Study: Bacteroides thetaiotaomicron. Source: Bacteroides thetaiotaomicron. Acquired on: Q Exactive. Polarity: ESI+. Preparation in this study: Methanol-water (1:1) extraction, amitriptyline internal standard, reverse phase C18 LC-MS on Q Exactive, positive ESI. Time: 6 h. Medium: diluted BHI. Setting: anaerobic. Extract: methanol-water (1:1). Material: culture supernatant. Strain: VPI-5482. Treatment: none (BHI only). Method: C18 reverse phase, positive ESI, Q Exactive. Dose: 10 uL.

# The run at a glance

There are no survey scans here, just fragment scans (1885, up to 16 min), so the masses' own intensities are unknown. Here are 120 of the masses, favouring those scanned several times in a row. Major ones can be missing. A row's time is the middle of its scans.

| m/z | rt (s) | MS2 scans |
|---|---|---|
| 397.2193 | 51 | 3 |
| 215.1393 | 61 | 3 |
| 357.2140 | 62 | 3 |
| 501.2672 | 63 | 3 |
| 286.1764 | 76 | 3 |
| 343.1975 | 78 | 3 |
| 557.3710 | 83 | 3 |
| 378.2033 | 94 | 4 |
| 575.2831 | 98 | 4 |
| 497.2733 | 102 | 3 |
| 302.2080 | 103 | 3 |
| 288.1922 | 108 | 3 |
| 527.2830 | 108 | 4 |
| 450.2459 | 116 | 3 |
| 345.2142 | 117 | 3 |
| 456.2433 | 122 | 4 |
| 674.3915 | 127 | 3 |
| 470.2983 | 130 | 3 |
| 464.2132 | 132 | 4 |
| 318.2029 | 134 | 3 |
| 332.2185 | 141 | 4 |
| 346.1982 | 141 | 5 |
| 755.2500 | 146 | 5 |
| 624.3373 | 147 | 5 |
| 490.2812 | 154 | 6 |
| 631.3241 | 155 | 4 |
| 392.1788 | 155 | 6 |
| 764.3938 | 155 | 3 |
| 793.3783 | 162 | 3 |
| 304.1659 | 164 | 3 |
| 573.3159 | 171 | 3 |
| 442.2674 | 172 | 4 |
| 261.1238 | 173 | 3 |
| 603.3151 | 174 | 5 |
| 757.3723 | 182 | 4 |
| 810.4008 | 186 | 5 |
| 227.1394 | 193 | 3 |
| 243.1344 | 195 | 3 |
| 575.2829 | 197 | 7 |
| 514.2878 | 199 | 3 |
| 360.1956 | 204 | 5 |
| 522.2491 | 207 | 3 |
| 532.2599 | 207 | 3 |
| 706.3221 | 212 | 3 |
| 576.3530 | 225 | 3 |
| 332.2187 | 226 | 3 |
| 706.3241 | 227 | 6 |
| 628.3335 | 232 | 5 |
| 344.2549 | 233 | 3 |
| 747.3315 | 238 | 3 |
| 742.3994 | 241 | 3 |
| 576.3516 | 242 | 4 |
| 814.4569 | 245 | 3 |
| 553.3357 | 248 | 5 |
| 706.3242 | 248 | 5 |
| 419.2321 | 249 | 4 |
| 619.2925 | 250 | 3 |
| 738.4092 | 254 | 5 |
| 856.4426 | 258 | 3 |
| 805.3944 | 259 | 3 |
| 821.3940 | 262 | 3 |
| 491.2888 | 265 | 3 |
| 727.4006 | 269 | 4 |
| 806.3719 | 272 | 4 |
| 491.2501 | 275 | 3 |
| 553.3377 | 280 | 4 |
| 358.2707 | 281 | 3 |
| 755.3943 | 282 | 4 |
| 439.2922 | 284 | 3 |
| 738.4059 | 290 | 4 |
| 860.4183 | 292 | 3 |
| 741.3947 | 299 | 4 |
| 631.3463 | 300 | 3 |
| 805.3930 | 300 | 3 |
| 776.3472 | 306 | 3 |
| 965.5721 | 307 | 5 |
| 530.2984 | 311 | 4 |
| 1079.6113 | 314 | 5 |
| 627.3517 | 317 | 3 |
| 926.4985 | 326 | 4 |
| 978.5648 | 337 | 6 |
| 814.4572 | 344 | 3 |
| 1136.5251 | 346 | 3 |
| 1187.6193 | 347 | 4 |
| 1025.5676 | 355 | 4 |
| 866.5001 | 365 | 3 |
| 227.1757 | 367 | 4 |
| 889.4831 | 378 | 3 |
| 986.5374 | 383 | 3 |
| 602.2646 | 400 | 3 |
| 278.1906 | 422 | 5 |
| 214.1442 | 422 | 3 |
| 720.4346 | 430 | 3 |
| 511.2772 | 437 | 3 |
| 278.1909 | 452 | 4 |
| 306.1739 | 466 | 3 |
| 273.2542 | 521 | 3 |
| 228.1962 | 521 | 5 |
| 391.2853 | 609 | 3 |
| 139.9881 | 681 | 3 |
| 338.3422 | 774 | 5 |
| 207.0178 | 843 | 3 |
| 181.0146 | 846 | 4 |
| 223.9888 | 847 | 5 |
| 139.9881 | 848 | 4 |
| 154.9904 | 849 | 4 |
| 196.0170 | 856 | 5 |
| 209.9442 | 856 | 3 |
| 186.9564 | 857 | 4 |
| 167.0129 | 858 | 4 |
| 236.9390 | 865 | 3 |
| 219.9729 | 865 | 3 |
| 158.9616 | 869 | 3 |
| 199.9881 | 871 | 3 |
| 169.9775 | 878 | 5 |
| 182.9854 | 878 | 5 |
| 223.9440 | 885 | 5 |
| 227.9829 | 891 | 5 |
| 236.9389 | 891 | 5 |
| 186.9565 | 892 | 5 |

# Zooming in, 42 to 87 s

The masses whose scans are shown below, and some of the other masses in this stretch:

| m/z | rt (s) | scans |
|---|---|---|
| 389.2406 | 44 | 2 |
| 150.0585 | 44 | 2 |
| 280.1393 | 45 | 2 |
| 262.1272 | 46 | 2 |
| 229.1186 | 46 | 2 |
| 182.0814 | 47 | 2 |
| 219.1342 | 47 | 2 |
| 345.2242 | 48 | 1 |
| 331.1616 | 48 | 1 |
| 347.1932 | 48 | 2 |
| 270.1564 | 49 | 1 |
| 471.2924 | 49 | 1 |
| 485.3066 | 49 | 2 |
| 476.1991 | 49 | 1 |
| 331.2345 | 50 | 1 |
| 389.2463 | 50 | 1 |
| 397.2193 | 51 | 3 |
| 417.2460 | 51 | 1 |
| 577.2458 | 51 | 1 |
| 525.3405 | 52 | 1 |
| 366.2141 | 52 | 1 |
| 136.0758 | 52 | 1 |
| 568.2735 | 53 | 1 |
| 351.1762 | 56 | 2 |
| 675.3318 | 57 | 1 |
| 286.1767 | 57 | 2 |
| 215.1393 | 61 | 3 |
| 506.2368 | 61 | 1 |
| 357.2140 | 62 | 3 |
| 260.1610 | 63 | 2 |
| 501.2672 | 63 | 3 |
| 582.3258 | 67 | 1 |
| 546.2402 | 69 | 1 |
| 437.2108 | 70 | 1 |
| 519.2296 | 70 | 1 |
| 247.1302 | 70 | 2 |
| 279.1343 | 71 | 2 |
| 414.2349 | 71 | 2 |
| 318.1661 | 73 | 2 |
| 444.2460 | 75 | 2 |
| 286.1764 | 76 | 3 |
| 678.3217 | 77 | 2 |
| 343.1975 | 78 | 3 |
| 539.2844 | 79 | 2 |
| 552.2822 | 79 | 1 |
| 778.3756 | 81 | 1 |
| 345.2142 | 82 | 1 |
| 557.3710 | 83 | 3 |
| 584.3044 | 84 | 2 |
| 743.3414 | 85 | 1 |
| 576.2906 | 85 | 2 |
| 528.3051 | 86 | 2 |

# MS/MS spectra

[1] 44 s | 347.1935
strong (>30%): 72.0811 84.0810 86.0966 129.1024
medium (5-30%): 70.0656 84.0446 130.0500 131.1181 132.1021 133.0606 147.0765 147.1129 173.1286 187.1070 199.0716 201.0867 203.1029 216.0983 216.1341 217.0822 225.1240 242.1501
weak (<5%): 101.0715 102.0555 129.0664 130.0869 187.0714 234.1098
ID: C14H27N4O6+; most likely C14H26N4O6 as [M+H]+. No structure assigned. (p = 0.96).
Fragment ions: 242.1501 = C11H20N3O3+ (C3H7NO3 lost); 225.1240 = C11H17N2O3+ (C3H10N2O3 lost); 217.0822 = C8H13N2O5+ (C6H14N2O lost); 216.1341 = C9H18N3O3+ (C5H9NO3 lost); 216.0983 = C8H14N3O4+ (C6H13NO2 lost); 203.1029 = C8H15N2O4+ (C6H12N2O2 lost); 201.0867 = C8H13N2O4+ (C6H14N2O2 lost); 199.0716 = C8H11N2O4+ (C6H16N2O2 lost); 187.1070 = C8H15N2O3+ (C6H12N2O3 lost); 187.0714 = C7H11N2O4+ (C7H16N2O2 lost); 173.1286 = C8H17N2O2+ (C6H10N2O4 lost); 147.1129 = C6H15N2O2+; 147.0765 = C5H11N2O3+; 133.0606 = C4H9N2O3+; 132.1021 = C6H14NO2+; 131.1181 = C6H15N2O+; 130.0869 = C6H12NO2+; 130.0500 = C5H8NO3+; 129.1024 = C6H13N2O+; 129.0664 = C5H9N2O2+; 102.0555 = C4H8NO2+; 101.0715 = C4H9N2O+; 86.0966 = C5H12N+; 84.0810 = C5H10N+; 84.0446 = C4H6NO+; 72.0811 = C4H10N+; 70.0656 = C4H8N+
Candidates for C14H26N4O6 [M+H]+, with the chance of each: 0.06 Ile-Gln-Ser, CCC(C)C(N)C(=O)NC(CCC(N)=O)C(=O)NC(CO)C(=O)O; 0.06 Leu-Gln-Ser, CC(C)CC(N)C(=O)NC(CCC(N)=O)C(=O)NC(CO)C(=O)O; 0.88 other

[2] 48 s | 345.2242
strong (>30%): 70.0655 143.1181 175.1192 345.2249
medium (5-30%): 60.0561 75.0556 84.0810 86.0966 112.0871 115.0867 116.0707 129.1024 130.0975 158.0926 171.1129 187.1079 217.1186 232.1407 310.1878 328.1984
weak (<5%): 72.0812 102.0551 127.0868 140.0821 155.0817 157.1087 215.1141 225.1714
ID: [M+H]+ of C14H28N6O4; a weak lead is Gly-Ile-Arg, CCC(C)C(NC(=O)CN)C(=O)NC(CCCN=C(N)N)C(=O)O or something close to it. (p = 0.52).
Fragment ions: 345.2249 = C14H29N6O4+ precursor; 328.1984 = C14H26N5O4+ (NH3 lost); 310.1878 = C14H24N5O3+ (H2O + NH3 lost); 232.1407 = C8H18N5O3+ (C6H11NO lost); 225.1714 = C11H21N4O+ (C3H8N2O3 lost); 217.1186 = C9H17N2O4+ (C5H12N4 lost); 215.1141 = C8H15N4O3+ (C6H14N2O lost); 187.1079 = C8H15N2O3+ (C6H14N4O lost); 175.1192 = C6H15N4O2+ (C8H14N2O2 lost); 171.1129 = C8H15N2O2+ (C6H14N4O2 lost); 158.0926 = C6H12N3O2+ (C8H17N3O2 lost); 157.1087 = C6H13N4O+ (C8H16N2O3 lost); 155.0817 = C7H11N2O2+ (C7H18N4O2 lost); 143.1181 = C7H15N2O+; 140.0821 = C6H10N3O+; 130.0975 = C5H12N3O+; 129.1024 = C6H13N2O+; 127.0868 = C6H11N2O+; 116.0707 = C5H10NO2+; 115.0867 = C5H11N2O+; 112.0871 = C5H10N3+; 102.0551 = C4H8NO2+; 86.0966 = C5H12N+; 84.0810 = C5H10N+; 75.0556 = C2H7N2O+; 72.0812 = C4H10N+; 70.0655 = C4H8N+

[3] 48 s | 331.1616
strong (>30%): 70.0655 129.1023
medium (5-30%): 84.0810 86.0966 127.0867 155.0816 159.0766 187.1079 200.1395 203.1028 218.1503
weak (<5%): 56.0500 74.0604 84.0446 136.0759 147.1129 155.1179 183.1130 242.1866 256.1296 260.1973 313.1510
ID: Ion formula probably C13H23N4O6+. This scan alone may not settle the call. (p = 0.72).
Fragment ions: 218.1503 = C9H20N3O3+ (C4H3NO3 lost); 203.1028 = C8H15N2O4+ (C5H8N2O2 lost); 200.1395 = C9H18N3O2+ (C4H5NO4 lost); 187.1079 = C8H15N2O3+ (C5H8N2O3 lost); 159.0766 = C6H11N2O3+ (C7H12N2O3 lost); 155.0816 = C7H11N2O2+ (C6H12N2O4 lost); 129.1023 = C6H13N2O+; 127.0867 = C6H11N2O+; 86.0966 = C5H12N+; 84.0810 = C5H10N+; 84.0446 = C4H6NO+; 70.0655 = C4H8N+

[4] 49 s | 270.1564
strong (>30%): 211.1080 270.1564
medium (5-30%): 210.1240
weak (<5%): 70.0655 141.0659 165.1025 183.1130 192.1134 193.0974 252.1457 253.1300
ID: C11H20N5O3+; most likely C11H19N5O3 as [M+H]+. No structure assigned. (p = 0.99).
Fragment ions: 270.1564 = C11H20N5O3+ precursor; 253.1300 = C11H17N4O3+ (NH3 lost); 211.1080 = C10H15N2O3+ (CH5N3 lost); 210.1240 = C10H16N3O2+ (CH4N2O lost); 183.1130 = C9H15N2O2+ (C2H5N3O lost); 165.1025 = C9H13N2O+ (C2H7N3O2 lost)

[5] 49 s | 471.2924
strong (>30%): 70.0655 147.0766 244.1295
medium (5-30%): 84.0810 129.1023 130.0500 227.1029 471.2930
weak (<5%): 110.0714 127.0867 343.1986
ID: Ion formula C21H39N6O6+; adduct and structure open. (p = 1.00).
Fragment ions: 471.2930 = C21H39N6O6+ precursor; 244.1295 = C10H18N3O4+; 227.1029 = C10H15N2O4+; 147.0766 = C5H11N2O3+; 130.0500 = C5H8NO3+; 129.1023 = C6H13N2O+; 84.0810 = C5H10N+; 70.0655 = C4H8N+

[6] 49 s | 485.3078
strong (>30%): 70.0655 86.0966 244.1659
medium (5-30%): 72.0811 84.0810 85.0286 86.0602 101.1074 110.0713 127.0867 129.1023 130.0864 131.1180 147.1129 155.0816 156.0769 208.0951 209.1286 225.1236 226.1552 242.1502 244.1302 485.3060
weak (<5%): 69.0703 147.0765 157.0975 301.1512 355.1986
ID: Ion formula C22H41N6O6+; adduct and structure open. (p = 0.92).
Fragment ions: 485.3060 = C22H41N6O6+ precursor; 244.1659 = C11H22N3O3+; 244.1302 = C10H18N3O4+; 242.1502 = C11H20N3O3+; 226.1552 = C11H20N3O2+; 225.1236 = C11H17N2O3+; 209.1286 = C11H17N2O2+; 156.0769 = C6H10N3O2+; 155.0816 = C7H11N2O2+; 147.1129 = C6H15N2O2+; 147.0765 = C5H11N2O3+; 131.1180 = C6H15N2O+; 130.0864 = C6H12NO2+; 129.1023 = C6H13N2O+; 127.0867 = C6H11N2O+; 110.0713 = C5H8N3+; 101.1074 = C5H13N2+; 86.0966 = C5H12N+; 86.0602 = C4H8NO+; 85.0286 = C4H5O2+; 84.0810 = C5H10N+; 72.0811 = C4H10N+; 70.0655 = C4H8N+

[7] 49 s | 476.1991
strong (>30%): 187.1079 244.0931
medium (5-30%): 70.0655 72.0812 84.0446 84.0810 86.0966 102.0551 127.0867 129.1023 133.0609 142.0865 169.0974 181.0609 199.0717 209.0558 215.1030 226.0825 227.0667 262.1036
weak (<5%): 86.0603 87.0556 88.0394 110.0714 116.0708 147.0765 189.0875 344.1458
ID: C18H30N5O10+; most likely C18H29N5O10 as [M+H]+. No structure assigned. (p = 0.98).
Fragment ions: 344.1458 = C14H22N3O7+ (C4H8N2O3 lost); 262.1036 = C9H16N3O6+; 244.0931 = C9H14N3O5+; 227.0667 = C9H11N2O5+; 226.0825 = C9H12N3O4+; 215.1030 = C9H15N2O4+; 209.0558 = C9H9N2O4+; 199.0717 = C8H11N2O4+; 187.1079 = C8H15N2O3+; 181.0609 = C8H9N2O3+; 169.0974 = C8H13N2O2+; 142.0865 = C7H12NO2+; 133.0609 = C4H9N2O3+; 129.1023 = C6H13N2O+; 127.0867 = C6H11N2O+; 110.0714 = C5H8N3+; 102.0551 = C4H8NO2+; 86.0966 = C5H12N+; 84.0810 = C5H10N+; 84.0446 = C4H6NO+; 72.0812 = C4H10N+; 70.0655 = C4H8N+
Candidates for C18H29N5O10 [M+H]+, with the chance of each: 0.20 CC(C)C(NC(=O)C(N)CC(=O)O)C(=O)NC(CCC(=O)O)C(=O)NC(CC(N)=O)C(=O)O (in silico); 0.80 other

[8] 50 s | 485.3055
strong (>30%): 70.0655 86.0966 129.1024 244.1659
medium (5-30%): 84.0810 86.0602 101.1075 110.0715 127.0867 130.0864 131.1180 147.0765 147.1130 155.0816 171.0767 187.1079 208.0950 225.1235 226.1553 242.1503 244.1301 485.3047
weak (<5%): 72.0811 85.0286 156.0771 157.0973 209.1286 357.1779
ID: Fragments with one fitting formula: 171.0767 C7H11N2O3+, 155.0816 C7H11N2O2+, 147.1130 C6H15N2O2+, 147.0765 C5H11N2O3+, 131.1180 C6H15N2O+, 130.0864 C6H12NO2+, 129.1024 C6H13N2O+, 127.0867 C6H11N2O+, 110.0715 C5H8N3+, 101.1075 C5H13N2+, 86.0966 C5H12N+, 86.0602 C4H8NO+, 84.0810 C5H10N+, 70.0655 C4H8N+.

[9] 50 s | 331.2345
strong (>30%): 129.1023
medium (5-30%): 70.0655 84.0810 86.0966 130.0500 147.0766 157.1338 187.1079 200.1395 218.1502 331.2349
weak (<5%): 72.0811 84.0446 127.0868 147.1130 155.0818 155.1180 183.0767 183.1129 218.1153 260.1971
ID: [M+H]+ of C15H30N4O4; a weak lead is Lys-Ala-Leu, CC(C)CC(NC(=O)C(C)NC(=O)C(N)CCCCN)C(=O)O or something close to it. (p = 0.52).
Fragment ions: 331.2349 = C15H31N4O4+ precursor; 218.1502 = C9H20N3O3+ (C6H11NO lost); 200.1395 = C9H18N3O2+ (C6H13NO2 lost); 187.1079 = C8H15N2O3+ (C7H16N2O lost); 157.1338 = C8H17N2O+ (C7H14N2O3 lost); 147.0766 = C5H11N2O3+ (C10H20N2O lost); 130.0500 = C5H8NO3+; 129.1023 = C6H13N2O+; 86.0966 = C5H12N+; 84.0810 = C5H10N+; 70.0655 = C4H8N+

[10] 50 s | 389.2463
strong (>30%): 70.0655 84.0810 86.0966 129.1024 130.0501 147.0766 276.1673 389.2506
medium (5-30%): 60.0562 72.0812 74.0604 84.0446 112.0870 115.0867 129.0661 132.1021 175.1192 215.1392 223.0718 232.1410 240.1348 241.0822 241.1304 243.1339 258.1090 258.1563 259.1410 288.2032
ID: Fragments with one fitting formula: 147.0766 C5H11N2O3+, 132.1021 C6H14NO2+, 130.0501 C5H8NO3+, 129.1024 C6H13N2O+, 129.0661 C5H9N2O2+, 115.0867 C5H11N2O+, 112.0870 C5H10N3+, 86.0966 C5H12N+, 84.0810 C5H10N+, 84.0446 C4H6NO+, 74.0604 C3H8NO+, 72.0812 C4H10N+, 70.0655 C4H8N+.

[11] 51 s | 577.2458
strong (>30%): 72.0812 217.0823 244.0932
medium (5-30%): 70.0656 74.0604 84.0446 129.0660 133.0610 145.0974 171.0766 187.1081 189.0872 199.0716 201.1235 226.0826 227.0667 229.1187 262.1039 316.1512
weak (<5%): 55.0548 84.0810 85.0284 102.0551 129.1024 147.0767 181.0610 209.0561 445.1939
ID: C22H37N6O12+; most likely C22H36N6O12 as [M+H]+. No structure assigned. (p = 0.91).
Fragment ions: 445.1939 = C18H29N4O9+ (C4H8N2O3 lost); 316.1512 = C13H22N3O6+; 262.1039 = C9H16N3O6+; 244.0932 = C9H14N3O5+; 229.1187 = C10H17N2O4+; 227.0667 = C9H11N2O5+; 226.0826 = C9H12N3O4+; 217.0823 = C8H13N2O5+; 209.0561 = C9H9N2O4+; 201.1235 = C9H17N2O3+; 199.0716 = C8H11N2O4+; 189.0872 = C7H13N2O4+; 187.1081 = C8H15N2O3+; 181.0610 = C8H9N2O3+; 171.0766 = C7H11N2O3+; 147.0767 = C5H11N2O3+; 145.0974 = C6H13N2O2+; 133.0610 = C4H9N2O3+; 129.1024 = C6H13N2O+; 129.0660 = C5H9N2O2+; 102.0551 = C4H8NO2+; 84.0810 = C5H10N+; 84.0446 = C4H6NO+; 74.0604 = C3H8NO+; 72.0812 = C4H10N+; 70.0656 = C4H8N+; 55.0548 = C4H7+
Candidates for C22H36N6O12 [M+H]+, with the chance of each: 0.10 CC(C)C(NC(=O)C(CC(=O)O)NC(=O)C(N)C(C)O)C(=O)NC(CCC(=O)O)C(=O)NC(CC(N)=O)C(=O)O (in silico); 0.90 other

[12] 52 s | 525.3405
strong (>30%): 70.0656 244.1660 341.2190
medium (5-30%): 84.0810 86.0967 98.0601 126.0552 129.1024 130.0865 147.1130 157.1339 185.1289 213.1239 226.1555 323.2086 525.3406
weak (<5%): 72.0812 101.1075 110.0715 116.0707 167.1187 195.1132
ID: C25H45N6O6+; most likely C25H44N6O6 as [M+H]+. No structure assigned. (p = 0.98).
Fragment ions: 525.3406 = C25H45N6O6+ precursor; 341.2190 = C16H29N4O4+ (C9H16N2O2 lost); 323.2086 = C16H27N4O3+; 244.1660 = C11H22N3O3+; 226.1555 = C11H20N3O2+; 213.1239 = C10H17N2O3+; 195.1132 = C10H15N2O2+; 185.1289 = C9H17N2O2+; 157.1339 = C8H17N2O+; 147.1130 = C6H15N2O2+; 130.0865 = C6H12NO2+; 129.1024 = C6H13N2O+; 126.0552 = C6H8NO2+; 110.0715 = C5H8N3+; 98.0601 = C5H8NO+; 86.0967 = C5H12N+; 84.0810 = C5H10N+; 70.0656 = C4H8N+
Candidates for C25H44N6O6 [M+H]+, with the chance of each: 0.15 CCC(C)C(NC(=O)C(C)N)C(=O)N1CCCC1C(=O)N1CCCC1C(=O)NC(CCCCN)C(=O)O (in silico); 0.09 CC(C)CC(NC(=O)C(C)N)C(=O)N1CCCC1C(=O)N1CCCC1C(=O)NC(CCCCN)C(=O)O (in silico); 0.76 other

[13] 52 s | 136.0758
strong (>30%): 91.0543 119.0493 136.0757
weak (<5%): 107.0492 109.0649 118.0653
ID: Ion formula C8H10NO+; adduct and structure open. Possibly formed in the source. (p = 1.00).
Fragment ions: 136.0757 = C8H10NO+ precursor; 119.0493 = C8H7O+ (NH3 lost); 118.0653 = C8H8N+ (H2O lost); 91.0543 = C7H7+ (CH3NO lost)

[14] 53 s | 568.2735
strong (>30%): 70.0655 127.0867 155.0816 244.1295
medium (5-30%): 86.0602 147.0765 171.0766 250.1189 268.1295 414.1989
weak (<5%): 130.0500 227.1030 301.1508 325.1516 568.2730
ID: C24H38N7O9+; most likely C24H37N7O9 as [M+H]+. No structure assigned. (p = 0.98).
Fragment ions: 568.2730 = C24H38N7O9+ precursor; 414.1989 = C17H28N5O7+ (C7H10N2O2 lost); 268.1295 = C12H18N3O4+; 250.1189 = C12H16N3O3+; 244.1295 = C10H18N3O4+; 227.1030 = C10H15N2O4+; 171.0766 = C7H11N2O3+; 155.0816 = C7H11N2O2+; 147.0765 = C5H11N2O3+; 127.0867 = C6H11N2O+; 86.0602 = C4H8NO+; 70.0655 = C4H8N+
Candidates for C24H37N7O9 [M+H]+, with the chance of each: 0.18 CC(NC(=O)C1CCCN1C(=O)CNC(=O)C1CC(O)CN1C(=O)C1CCCN1C(=O)CN)C(=O)NCC(=O)O (in silico); 0.82 other

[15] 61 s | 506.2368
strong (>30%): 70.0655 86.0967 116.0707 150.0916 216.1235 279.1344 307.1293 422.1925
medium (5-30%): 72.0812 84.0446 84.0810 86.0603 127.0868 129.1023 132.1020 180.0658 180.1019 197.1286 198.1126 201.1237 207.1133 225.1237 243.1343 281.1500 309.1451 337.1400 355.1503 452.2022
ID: Fragments with one fitting formula: 150.0916 C9H12NO+, 132.1020 C6H14NO2+, 129.1023 C6H13N2O+, 127.0868 C6H11N2O+, 116.0707 C5H10NO2+, 86.0967 C5H12N+, 86.0603 C4H8NO+, 84.0810 C5H10N+, 84.0446 C4H6NO+, 72.0812 C4H10N+, 70.0655 C4H8N+.

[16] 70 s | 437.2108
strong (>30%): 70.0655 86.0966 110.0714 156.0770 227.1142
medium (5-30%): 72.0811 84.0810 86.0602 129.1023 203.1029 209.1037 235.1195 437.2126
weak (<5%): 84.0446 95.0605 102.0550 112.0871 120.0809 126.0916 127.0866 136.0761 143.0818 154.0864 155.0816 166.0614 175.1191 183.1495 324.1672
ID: Fragments with one fitting formula: 156.0770 C6H10N3O2+, 129.1023 C6H13N2O+, 110.0714 C5H8N3+, 86.0966 C5H12N+, 86.0602 C4H8NO+, 84.0810 C5H10N+, 72.0811 C4H10N+, 70.0655 C4H8N+.

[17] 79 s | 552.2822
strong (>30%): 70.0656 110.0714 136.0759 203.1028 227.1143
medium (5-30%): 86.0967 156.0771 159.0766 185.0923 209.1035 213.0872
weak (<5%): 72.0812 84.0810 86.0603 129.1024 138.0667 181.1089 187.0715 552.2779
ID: Fragments with one fitting formula: 159.0766 C6H11N2O3+, 156.0771 C6H10N3O2+, 136.0759 C8H10NO+, 110.0714 C5H8N3+, 86.0967 C5H12N+, 70.0656 C4H8N+. Ranked ion formulas (unconfirmed): C29H38N5O6+ 0.20.

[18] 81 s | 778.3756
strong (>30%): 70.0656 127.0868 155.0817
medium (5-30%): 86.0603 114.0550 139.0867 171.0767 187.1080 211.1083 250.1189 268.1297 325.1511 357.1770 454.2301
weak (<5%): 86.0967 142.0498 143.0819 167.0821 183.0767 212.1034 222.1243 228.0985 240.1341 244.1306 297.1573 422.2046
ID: C34H52N9O12+; most likely C34H51N9O12 as [M+H]+. No structure assigned. (p = 0.89).
Fragment ions: 325.1511 = C14H21N4O5+; 268.1297 = C12H18N3O4+; 250.1189 = C12H16N3O3+; 211.1083 = C10H15N2O3+; 187.1080 = C8H15N2O3+; 171.0767 = C7H11N2O3+; 155.0817 = C7H11N2O2+; 143.0819 = C6H11N2O2+; 142.0498 = C6H8NO3+; 139.0867 = C7H11N2O+; 127.0868 = C6H11N2O+; 114.0550 = C5H8NO2+; 86.0603 = C4H8NO+; 70.0656 = C4H8N+
Candidates for C34H51N9O12 [M+H]+, with the chance of each: 0.18 CC(NC(=O)C1CCCN1C(=O)CNC(=O)C1CC(O)CN1C(=O)C1CCCN1C(=O)CNC(=O)C1CC(O)CN1C(=O)C1CCCN1C(=O)CN)C(=O)O (in silico); 0.82 other

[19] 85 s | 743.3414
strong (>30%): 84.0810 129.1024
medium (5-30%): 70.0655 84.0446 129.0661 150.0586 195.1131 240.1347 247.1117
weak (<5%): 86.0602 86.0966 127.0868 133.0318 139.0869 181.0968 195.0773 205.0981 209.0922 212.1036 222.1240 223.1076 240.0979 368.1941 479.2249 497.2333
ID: C31H51N8O11S+; most likely C31H50N8O11S as [M+H]+. No structure assigned. (p = 0.86).
Fragment ions: 240.1347 = C11H18N3O3+; 240.0979 = C10H14N3O4+; 150.0586 = C5H12NO2S+; 129.1024 = C6H13N2O+; 129.0661 = C5H9N2O2+; 84.0810 = C5H10N+; 84.0446 = C4H6NO+; 70.0655 = C4H8N+
Candidates for C31H50N8O11S [M+H]+, with the chance of each: 0.17 CSCCC(NC(=O)C1CCCN1C(=O)C(CCC(=O)O)NC(=O)C(CCCCN)NC(=O)C(CCC(N)=O)NC(=O)C1CCC(=O)N1)C(=O)O (in silico); 0.83 other

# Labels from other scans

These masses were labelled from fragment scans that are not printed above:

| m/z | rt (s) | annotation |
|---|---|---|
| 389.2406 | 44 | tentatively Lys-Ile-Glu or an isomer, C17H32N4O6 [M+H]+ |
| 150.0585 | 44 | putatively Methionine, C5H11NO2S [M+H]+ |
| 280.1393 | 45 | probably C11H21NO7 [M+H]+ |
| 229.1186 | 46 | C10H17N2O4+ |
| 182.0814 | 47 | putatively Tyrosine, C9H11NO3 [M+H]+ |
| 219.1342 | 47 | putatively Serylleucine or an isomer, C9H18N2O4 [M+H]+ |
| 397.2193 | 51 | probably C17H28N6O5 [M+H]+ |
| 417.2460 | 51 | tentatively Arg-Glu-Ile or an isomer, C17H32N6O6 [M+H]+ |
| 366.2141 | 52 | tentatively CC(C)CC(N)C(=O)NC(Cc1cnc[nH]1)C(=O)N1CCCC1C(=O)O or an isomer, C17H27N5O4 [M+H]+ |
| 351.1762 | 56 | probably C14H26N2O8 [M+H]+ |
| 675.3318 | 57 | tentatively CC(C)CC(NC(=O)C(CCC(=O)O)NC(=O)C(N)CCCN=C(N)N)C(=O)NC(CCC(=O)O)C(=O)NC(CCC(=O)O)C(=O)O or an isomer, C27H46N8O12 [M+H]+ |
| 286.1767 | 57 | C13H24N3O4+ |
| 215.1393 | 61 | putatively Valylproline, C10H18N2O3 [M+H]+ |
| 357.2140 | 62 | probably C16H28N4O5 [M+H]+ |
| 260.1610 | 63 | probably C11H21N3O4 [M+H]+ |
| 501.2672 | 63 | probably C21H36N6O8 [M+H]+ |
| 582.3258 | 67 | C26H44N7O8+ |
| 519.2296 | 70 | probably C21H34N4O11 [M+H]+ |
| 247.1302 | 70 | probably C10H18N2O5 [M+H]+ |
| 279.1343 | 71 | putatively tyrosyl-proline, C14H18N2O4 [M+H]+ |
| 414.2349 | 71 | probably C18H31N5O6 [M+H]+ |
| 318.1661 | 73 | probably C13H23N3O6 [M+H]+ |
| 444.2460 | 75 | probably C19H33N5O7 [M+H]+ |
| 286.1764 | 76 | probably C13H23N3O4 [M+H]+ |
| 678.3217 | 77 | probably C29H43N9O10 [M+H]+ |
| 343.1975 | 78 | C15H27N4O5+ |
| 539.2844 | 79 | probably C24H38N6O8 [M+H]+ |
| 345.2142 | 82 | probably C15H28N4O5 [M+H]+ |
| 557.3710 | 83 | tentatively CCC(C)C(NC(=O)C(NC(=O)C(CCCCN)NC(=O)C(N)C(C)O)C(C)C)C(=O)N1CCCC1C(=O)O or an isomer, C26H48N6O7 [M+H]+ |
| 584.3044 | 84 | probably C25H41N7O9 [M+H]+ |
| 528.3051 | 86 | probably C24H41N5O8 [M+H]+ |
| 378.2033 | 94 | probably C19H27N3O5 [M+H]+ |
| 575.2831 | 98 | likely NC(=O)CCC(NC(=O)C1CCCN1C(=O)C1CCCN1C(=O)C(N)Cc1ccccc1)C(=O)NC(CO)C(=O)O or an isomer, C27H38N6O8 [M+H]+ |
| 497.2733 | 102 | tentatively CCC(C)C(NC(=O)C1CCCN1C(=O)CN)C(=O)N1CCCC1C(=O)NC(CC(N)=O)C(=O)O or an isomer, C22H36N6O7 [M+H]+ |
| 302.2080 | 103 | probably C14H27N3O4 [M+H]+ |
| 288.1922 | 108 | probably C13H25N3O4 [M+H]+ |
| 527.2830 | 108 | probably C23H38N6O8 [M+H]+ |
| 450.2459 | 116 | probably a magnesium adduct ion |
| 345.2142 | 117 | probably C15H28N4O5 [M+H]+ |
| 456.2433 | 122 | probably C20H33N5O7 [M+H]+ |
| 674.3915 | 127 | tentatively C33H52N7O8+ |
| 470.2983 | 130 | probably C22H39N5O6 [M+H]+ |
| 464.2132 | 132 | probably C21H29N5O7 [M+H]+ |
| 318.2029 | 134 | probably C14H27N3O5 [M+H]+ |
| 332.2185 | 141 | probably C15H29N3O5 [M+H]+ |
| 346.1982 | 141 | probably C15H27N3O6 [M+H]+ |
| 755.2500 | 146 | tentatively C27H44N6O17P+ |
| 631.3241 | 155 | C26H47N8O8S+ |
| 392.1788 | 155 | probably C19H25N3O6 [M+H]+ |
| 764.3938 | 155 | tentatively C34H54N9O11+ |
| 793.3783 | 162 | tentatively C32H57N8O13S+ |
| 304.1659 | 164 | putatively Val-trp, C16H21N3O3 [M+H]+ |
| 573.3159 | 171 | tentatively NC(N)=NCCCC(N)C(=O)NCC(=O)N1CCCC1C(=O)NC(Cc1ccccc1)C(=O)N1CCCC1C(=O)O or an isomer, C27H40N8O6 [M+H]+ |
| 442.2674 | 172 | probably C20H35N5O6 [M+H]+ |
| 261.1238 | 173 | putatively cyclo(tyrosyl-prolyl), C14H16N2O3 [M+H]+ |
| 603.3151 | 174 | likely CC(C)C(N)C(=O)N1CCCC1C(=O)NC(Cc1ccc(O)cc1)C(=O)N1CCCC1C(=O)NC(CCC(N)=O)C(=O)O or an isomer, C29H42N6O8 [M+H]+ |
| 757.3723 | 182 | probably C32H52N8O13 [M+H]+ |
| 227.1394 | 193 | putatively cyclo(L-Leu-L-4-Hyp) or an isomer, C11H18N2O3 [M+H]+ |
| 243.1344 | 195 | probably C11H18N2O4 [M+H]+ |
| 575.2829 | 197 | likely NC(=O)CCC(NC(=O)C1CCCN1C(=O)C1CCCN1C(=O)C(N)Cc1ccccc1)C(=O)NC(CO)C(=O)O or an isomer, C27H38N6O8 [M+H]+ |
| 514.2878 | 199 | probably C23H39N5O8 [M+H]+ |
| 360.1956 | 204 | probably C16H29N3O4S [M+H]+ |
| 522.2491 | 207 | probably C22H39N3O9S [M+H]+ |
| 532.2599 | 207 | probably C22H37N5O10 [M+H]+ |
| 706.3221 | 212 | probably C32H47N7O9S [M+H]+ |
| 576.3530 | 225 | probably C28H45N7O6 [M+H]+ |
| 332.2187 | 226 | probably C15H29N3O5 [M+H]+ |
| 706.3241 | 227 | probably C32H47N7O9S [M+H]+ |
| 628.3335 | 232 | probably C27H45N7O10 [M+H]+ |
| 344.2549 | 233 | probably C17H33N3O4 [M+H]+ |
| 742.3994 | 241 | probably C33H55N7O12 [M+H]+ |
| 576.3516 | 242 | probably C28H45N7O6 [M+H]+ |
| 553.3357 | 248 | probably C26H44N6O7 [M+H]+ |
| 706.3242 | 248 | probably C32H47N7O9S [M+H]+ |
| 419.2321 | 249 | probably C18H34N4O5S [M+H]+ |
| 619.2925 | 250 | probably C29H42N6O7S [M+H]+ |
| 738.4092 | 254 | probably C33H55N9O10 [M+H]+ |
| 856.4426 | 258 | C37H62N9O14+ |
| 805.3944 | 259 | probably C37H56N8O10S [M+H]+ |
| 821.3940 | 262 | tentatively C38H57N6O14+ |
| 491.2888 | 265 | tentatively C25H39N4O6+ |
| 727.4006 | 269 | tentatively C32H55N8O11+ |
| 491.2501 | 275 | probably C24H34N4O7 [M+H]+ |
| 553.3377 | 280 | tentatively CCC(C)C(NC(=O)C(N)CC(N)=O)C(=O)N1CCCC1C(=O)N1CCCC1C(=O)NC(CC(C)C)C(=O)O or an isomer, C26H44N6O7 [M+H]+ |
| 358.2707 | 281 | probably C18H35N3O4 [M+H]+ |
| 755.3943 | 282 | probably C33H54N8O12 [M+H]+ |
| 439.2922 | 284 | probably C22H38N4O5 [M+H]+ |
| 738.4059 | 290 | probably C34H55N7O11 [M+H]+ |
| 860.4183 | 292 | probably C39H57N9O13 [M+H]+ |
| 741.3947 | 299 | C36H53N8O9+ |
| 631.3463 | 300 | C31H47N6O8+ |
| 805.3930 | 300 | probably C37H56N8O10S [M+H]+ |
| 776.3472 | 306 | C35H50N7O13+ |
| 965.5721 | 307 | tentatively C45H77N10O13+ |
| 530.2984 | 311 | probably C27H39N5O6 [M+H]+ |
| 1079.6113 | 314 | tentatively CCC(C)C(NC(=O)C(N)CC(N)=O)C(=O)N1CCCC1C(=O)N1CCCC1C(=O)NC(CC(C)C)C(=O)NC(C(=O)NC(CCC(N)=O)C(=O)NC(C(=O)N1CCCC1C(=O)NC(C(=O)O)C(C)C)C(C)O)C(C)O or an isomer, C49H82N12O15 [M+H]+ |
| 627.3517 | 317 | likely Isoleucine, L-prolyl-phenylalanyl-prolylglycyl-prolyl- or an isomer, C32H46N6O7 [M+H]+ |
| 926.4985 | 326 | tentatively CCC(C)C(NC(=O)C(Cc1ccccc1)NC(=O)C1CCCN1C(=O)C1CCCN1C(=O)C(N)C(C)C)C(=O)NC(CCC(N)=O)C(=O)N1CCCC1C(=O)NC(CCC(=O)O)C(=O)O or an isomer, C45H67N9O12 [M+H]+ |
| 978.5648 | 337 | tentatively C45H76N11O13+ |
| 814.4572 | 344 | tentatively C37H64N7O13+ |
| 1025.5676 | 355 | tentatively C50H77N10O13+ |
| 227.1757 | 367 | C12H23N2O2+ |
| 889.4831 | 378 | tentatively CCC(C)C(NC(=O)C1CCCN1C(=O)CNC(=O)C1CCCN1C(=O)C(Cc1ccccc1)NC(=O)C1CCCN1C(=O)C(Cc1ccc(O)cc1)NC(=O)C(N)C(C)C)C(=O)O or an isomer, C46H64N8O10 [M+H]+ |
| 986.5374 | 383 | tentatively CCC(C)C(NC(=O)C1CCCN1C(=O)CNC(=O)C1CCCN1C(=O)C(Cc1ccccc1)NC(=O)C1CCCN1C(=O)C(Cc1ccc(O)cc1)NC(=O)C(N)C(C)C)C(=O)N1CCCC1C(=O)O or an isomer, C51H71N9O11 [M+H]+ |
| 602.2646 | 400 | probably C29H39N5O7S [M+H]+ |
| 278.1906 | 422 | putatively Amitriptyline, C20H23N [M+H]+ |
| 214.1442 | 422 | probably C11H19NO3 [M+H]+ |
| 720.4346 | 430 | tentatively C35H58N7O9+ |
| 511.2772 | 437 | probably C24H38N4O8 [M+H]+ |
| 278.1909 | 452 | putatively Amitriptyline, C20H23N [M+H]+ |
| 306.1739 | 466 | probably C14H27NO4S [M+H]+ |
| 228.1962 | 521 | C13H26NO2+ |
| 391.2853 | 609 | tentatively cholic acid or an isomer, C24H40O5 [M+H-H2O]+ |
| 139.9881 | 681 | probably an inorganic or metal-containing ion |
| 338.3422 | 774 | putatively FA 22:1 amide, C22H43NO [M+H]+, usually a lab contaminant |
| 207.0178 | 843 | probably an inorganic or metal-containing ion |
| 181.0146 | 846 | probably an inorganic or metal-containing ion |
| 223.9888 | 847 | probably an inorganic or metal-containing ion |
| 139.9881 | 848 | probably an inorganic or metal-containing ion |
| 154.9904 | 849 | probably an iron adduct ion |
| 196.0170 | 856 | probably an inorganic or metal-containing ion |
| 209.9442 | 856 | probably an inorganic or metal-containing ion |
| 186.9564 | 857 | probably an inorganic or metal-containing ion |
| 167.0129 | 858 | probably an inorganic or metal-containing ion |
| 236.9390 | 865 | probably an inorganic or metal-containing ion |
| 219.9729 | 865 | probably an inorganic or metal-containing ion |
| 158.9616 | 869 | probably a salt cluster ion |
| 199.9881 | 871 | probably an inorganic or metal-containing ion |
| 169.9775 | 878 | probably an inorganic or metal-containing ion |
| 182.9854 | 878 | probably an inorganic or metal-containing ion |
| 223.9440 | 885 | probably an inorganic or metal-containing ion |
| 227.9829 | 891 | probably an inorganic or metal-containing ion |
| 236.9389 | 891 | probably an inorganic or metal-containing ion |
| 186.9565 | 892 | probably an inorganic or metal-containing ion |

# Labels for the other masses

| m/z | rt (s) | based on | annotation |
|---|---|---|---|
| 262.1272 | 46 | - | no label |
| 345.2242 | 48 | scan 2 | tentatively Gly-Ile-Arg or an isomer, C14H28N6O4 [M+H]+ |
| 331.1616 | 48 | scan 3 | tentatively C13H23N4O6+ |
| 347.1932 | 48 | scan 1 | probably C14H26N4O6 [M+H]+ |
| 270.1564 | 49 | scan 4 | probably C11H19N5O3 [M+H]+ |
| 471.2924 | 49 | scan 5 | C21H39N6O6+ |
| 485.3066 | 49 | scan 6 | C22H41N6O6+ |
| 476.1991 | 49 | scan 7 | probably C18H29N5O10 [M+H]+ |
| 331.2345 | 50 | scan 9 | tentatively Lys-Ala-Leu or an isomer, C15H30N4O4 [M+H]+ |
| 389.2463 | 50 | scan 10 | no label |
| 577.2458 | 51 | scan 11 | probably C22H36N6O12 [M+H]+ |
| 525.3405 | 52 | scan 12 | probably C25H44N6O6 [M+H]+ |
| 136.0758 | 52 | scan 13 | C8H10NO+ |
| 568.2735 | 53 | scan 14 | probably C24H37N7O9 [M+H]+ |
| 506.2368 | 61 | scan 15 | no label |
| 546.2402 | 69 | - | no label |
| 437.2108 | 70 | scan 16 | no label |
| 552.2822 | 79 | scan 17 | no label |
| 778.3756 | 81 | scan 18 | probably C34H51N9O12 [M+H]+ |
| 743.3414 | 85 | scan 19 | probably C31H50N8O11S [M+H]+ |
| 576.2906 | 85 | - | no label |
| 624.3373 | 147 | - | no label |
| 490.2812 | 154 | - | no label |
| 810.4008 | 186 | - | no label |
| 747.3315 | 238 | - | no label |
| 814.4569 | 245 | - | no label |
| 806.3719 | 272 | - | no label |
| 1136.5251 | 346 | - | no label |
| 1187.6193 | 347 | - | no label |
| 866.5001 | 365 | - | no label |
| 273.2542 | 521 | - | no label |